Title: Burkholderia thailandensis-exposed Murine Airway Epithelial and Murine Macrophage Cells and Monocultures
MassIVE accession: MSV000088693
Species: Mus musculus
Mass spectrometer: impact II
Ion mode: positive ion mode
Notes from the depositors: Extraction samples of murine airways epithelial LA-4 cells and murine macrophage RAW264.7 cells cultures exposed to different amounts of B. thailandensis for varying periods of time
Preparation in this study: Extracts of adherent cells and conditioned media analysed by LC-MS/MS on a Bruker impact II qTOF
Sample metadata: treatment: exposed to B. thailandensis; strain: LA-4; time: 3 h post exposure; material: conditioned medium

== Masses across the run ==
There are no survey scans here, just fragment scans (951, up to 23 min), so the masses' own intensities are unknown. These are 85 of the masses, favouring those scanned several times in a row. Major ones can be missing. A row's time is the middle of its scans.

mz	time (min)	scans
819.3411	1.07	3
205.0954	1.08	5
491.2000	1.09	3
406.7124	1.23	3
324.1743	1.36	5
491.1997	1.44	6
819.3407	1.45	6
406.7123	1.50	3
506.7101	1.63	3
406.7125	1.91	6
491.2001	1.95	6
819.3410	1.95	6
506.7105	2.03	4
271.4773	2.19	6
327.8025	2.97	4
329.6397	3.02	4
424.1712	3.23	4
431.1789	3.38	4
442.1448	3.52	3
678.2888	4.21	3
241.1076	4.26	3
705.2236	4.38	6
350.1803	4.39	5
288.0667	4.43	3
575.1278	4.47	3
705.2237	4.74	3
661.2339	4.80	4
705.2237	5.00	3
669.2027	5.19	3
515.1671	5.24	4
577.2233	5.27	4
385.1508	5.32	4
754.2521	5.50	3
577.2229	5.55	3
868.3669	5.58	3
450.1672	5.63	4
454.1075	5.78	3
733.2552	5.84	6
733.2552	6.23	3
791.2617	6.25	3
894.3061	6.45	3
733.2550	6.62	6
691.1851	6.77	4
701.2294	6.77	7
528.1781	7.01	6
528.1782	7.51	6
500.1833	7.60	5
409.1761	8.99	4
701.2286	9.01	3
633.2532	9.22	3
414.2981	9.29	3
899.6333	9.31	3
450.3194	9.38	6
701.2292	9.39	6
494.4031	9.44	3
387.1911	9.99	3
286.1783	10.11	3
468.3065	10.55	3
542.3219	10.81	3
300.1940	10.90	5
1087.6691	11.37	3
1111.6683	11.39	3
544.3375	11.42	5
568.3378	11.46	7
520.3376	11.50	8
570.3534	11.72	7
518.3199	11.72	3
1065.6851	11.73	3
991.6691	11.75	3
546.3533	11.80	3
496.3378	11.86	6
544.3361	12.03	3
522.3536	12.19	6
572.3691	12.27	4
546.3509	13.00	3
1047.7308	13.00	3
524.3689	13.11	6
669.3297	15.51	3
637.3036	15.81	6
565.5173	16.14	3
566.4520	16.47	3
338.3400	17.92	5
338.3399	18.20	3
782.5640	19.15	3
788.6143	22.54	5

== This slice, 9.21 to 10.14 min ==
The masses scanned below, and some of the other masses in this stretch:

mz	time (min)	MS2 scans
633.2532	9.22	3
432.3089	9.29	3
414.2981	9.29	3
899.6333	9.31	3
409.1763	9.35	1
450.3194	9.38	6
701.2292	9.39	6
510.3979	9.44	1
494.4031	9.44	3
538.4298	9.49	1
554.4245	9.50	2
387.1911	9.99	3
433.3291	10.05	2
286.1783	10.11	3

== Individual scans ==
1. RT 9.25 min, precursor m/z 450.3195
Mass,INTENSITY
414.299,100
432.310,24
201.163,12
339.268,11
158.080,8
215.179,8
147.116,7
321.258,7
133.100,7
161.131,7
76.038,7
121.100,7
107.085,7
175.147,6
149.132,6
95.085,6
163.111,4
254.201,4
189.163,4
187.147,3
[M+H]+ of C26H43NO5. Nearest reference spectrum Glycoursodeoxycholic acid, CC(CCC(=O)NCC(=O)O)C1CCC2C3C(O)CC4CC(O)CCC4(C)C3CCC12C; the fit is partial, so an isomer is as likely. The spectrum does not separate it from glycodeoxycholic acid (CC(CCC(=O)NCC(=O)O)C1CCC2C3CCC4CC(O)CCC4(C)C3CC(O)C12C). Compound class: Lipids and lipid-like molecules / Steroids and steroid derivatives.
Peak formulas, by exact mass: 76.038 C2H6NO2+ | 149.132 C11H17+ | 158.080 C7H12NO3+ | 161.131 C12H17+ | 175.147 C13H19+ | 189.163 C14H21+ | 201.163 C15H21+ | 215.179 C16H23+ | 414.299 C26H40NO3+ (2 H2O lost) | 432.310 C26H42NO4+ (H2O lost)

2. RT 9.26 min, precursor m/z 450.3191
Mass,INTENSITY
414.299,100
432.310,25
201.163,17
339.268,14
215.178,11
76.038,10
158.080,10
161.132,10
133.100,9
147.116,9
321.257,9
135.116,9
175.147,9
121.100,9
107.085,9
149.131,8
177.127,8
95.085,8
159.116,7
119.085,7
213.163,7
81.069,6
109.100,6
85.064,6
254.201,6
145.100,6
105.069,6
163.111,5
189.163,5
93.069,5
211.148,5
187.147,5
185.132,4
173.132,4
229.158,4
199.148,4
Glycoursodeoxycholic acid, C26H43NO5, [M+H]+, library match (level 2). SMILES C(=O)(O)CNC(=O)CCC(C)C1CCC2C3C(O)CC4CC(O)CCC4(C)C3CCC12C The isomer glycodeoxycholic acid (CC(CCC(=O)NCC(=O)O)C1CCC2C3CCC4CC(O)CCC4(C)C3CC(O)C12C) fits about as well. (Steroids and steroid derivatives).
Peak formulas, by exact mass: 76.038 C2H6NO2+ | 81.069 C6H9+ | 85.064 C5H9O+ | 93.069 C7H9+ | 95.085 C7H11+ | 105.069 C8H9+ | 107.085 C8H11+ | 109.100 C8H13+ | 119.085 C9H11+ | 121.100 C9H13+ | 133.100 C10H13+ | 135.116 C10H15+ | 145.100 C11H13+ | 147.116 C11H15+ | 149.131 C11H17+ | 158.080 C7H12NO3+ | 159.116 C12H15+ | 161.132 C12H17+ | 163.111 C11H15O+ | 173.132 C13H17+ | 175.147 C13H19+ | 177.127 C12H17O+ | 185.132 C14H17+ | 187.147 C14H19+ | 189.163 C14H21+ | 199.148 C15H19+ | 201.163 C15H21+ | 211.148 C16H19+ | 213.163 C16H21+ | 215.178 C16H23+ | 229.158 C16H21O+ | 321.257 C24H33+ | 414.299 C26H40NO3+ (2 H2O lost) | 432.310 C26H42NO4+ (H2O lost)

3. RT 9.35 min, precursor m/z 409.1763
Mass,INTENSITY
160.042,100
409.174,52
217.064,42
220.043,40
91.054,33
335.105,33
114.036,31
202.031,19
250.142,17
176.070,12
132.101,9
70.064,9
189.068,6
Best ion formula, uncertain: C20H29N2O5S+. Confidence 0.54.
Peak formulas, by exact mass: 70.064 C4H8N+ | 91.054 C7H7+ | 114.036 C5H8NS+ | 132.101 C6H14NO2+ | 160.042 C6H10NO2S+ | 176.070 C10H10NO2+ | 202.031 C11H8NOS+ | 250.142 C14H20NO3+ | 335.105 C16H19N2O4S+ (C4H10O lost) | 409.174 precursor
Candidates for C20H28N2O5S [M+H]+, with the chance of each: 13% CCCCOC(=O)C(NC(=O)Cc1ccccc1)C1NC(C(=O)O)C(C)(C)S1 (in silico) | 87% none of these

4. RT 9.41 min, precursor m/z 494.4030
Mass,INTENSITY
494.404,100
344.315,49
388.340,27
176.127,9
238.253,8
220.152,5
Best ion formula, uncertain: C26H56NO7+. Confidence 0.64.
Peak formulas, by exact mass: 176.127 C8H18NO3+ | 220.152 C10H22NO4+ | 344.315 C20H42NO3+ | 388.340 C22H46NO4+ | 494.404 precursor
Candidates for C26H52O7 [M+NH4]+, with the chance of each: 11% CCCCCCCCCCCCCCCCOCC(COC1CC(O)C(O)C(CO)O1)OC | 89% none of these

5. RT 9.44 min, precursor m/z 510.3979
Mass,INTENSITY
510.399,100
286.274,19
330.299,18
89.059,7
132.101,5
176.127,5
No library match. No confident formula. Small ions: 132.101 C6H14NO2+, 89.059 C4H9O2+. Often a marker: 89.059 (polyethylene glycol unit); isomers are possible.

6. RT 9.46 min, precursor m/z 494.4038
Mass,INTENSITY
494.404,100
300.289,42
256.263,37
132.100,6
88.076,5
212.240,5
Ion formula C26H56NO7+; adduct and structure open. This scan alone may not settle the call.

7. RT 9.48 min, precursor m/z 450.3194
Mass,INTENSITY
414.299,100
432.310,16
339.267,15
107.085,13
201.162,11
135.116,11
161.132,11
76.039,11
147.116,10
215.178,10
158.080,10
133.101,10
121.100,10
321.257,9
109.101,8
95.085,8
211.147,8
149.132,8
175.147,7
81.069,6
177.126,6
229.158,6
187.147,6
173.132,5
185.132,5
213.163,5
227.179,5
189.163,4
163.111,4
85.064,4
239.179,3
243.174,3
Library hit: Glycoursodeoxycholic acid; C26H43NO5; [M+H]+; CC(CCC(=O)NCC(=O)O)C1CCC2C3C(O)CC4CC(O)CCC4(C)C3CCC12C. The isomer glycodeoxycholic acid (CC(CCC(=O)NCC(=O)O)C1CCC2C3CCC4CC(O)CCC4(C)C3CC(O)C12C) fits about as well. Compound class: Lipids and lipid-like molecules > Steroids and steroid derivatives.
Peak formulas, by exact mass: 76.039 C2H6NO2+ | 81.069 C6H9+ | 85.064 C5H9O+ | 95.085 C7H11+ | 107.085 C8H11+ | 109.101 C8H13+ | 121.100 C9H13+ | 133.101 C10H13+ | 135.116 C10H15+ | 147.116 C11H15+ | 149.132 C11H17+ | 158.080 C7H12NO3+ | 161.132 C12H17+ | 163.111 C11H15O+ | 173.132 C13H17+ | 175.147 C13H19+ | 177.126 C12H17O+ | 185.132 C14H17+ | 187.147 C14H19+ | 189.163 C14H21+ | 201.162 C15H21+ | 211.147 C16H19+ | 213.163 C16H21+ | 215.178 C16H23+ | 229.158 C16H21O+ | 239.179 C18H23+ | 321.257 C24H33+ | 339.267 C24H35O+ | 414.299 C26H40NO3+ (2 H2O lost) | 432.310 C26H42NO4+ (H2O lost)

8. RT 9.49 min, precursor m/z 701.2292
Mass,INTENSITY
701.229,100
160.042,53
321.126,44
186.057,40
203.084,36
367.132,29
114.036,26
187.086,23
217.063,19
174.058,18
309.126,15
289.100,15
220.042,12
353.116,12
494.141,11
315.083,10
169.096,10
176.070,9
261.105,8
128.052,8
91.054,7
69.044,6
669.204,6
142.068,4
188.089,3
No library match. No confident formula. Neutral losses: CH4O to 669.204. Small ions: 169.096 C8H13N2O2+, 91.054 C7H7+, 69.044 C3H5N2+.

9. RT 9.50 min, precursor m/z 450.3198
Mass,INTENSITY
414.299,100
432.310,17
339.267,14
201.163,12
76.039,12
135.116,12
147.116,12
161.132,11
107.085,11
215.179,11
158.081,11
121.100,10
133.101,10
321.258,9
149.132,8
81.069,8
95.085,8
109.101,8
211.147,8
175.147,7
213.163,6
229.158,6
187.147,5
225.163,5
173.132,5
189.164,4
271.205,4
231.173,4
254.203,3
Ion formula C26H44NO5+; adduct and structure open.

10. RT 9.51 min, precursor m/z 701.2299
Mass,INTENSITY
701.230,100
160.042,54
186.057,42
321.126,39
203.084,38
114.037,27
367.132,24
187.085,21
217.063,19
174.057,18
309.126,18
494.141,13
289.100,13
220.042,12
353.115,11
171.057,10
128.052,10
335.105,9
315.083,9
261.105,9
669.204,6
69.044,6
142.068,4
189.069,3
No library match. No confident formula. Neutral losses: CH4O to 669.204. Small ions: 69.044 C3H5N2+.

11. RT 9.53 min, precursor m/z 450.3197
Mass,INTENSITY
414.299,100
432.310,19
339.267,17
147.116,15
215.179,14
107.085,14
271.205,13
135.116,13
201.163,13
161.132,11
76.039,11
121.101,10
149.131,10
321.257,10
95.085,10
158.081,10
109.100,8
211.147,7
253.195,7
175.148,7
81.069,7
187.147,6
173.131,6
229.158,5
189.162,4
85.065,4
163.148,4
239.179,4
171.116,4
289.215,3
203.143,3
C26H43NO5, [M+H]+: Glycoursodeoxycholic acid or an isomer (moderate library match). C1(O)CC2CC(O)CCC2(C)C2CCC3(C)C(C(C)CCC(=O)NCC(=O)O)CCC3C12 Could also be glycodeoxycholic acid (CC(CCC(=O)NCC(=O)O)C1CCC2C3CCC4CC(O)CCC4(C)C3CC(O)C12C).
Peak formulas, by exact mass: 76.039 C2H6NO2+ | 81.069 C6H9+ | 85.065 C5H9O+ | 95.085 C7H11+ | 107.085 C8H11+ | 109.100 C8H13+ | 121.101 C9H13+ | 135.116 C10H15+ | 147.116 C11H15+ | 149.131 C11H17+ | 158.081 C7H12NO3+ | 161.132 C12H17+ | 163.148 C12H19+ | 173.131 C13H17+ | 175.148 C13H19+ | 187.147 C14H19+ | 189.162 C14H21+ | 201.163 C15H21+ | 211.147 C16H19+ | 215.179 C16H23+ | 229.158 C16H21O+ | 239.179 C18H23+ | 321.257 C24H33+ | 339.267 C24H35O+ | 414.299 C26H40NO3+ (2 H2O lost) | 432.310 C26H42NO4+ (H2O lost)

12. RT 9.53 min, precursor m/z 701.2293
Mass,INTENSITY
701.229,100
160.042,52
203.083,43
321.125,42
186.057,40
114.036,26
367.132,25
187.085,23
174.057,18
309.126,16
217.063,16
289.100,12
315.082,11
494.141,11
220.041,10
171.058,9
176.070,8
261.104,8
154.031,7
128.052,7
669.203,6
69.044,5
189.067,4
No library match. No confident formula. Neutral losses: CH4O to 669.203. Small ions: 69.044 C3H5N2+.

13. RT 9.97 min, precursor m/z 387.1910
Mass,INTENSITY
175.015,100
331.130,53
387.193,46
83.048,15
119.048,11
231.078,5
Best ion formula, uncertain: C21H27N2O5+. This scan alone may not settle the call.

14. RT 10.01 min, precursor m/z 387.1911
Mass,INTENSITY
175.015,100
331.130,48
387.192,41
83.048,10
Best ion formula, uncertain: C21H27N2O5+. This scan alone may not settle the call.

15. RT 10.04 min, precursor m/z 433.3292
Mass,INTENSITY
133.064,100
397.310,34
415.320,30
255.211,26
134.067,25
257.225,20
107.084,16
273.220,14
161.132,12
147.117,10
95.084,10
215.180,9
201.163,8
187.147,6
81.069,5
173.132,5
Ion formula C27H45O4+; adduct and structure open. Confidence 0.99.
Peak formulas, by exact mass: 81.069 C6H9+ | 95.084 C7H11+ | 107.084 C8H11+ | 133.064 C9H9O+ | 147.117 C11H15+ | 161.132 C12H17+ | 173.132 C13H17+ | 187.147 C14H19+ | 201.163 C15H21+ | 257.225 C19H29+ | 273.220 C19H29O+ | 415.320 C27H43O3+ (H2O lost)

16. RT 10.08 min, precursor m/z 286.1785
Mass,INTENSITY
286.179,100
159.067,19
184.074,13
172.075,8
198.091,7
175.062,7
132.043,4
Formula C18H23NO2 ([M+H]+), rings plus double bonds: 8. No structure assigned.
Peak formulas, by exact mass: 132.043 C8H6NO+ | 159.067 C10H9NO+• | 172.075 C11H10NO+ | 175.062 C10H9NO2+• | 198.091 C13H12NO+ (C5H12O lost) | 286.179 precursor

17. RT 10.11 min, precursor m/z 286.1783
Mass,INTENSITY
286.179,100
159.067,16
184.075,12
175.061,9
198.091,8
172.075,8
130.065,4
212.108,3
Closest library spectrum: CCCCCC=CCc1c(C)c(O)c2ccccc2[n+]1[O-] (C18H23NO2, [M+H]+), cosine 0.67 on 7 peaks; too weak to name it. Tentative formulas, best first: C18H24NO2+ 0.64. The first would be C18H23NO2 as [M+H]+. Under C18H24NO2+: fragment formulas: 172.075 C11H10NO+, 130.065 C9H8N+.

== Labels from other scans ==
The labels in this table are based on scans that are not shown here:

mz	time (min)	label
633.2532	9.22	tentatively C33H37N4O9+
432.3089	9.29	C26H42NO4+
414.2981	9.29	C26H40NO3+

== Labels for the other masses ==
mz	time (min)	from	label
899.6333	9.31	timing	probably [2M+H]+ of the molecule that gives 450.3194 (putatively Glycoursodeoxycholic acid or an isomer)
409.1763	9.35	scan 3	tentatively C20H29N2O5S+
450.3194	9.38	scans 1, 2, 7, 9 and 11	putatively Glycoursodeoxycholic acid or an isomer, C26H43NO5 [M+H]+
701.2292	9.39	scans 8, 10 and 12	unknown
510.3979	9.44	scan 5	unknown
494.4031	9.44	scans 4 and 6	tentatively C26H56NO7+
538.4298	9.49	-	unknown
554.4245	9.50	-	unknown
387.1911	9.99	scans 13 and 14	tentatively C21H27N2O5+
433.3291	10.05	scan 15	C27H45O4+
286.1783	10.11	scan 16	probably C18H23NO2 [M+H]+

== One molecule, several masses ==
- At 9.38 min, 2 masses probably come from one molecule, putatively Glycoursodeoxycholic acid or an isomer (C26H43NO5): 450.3194 [M+H]+ and 899.6333 [2M+H]+.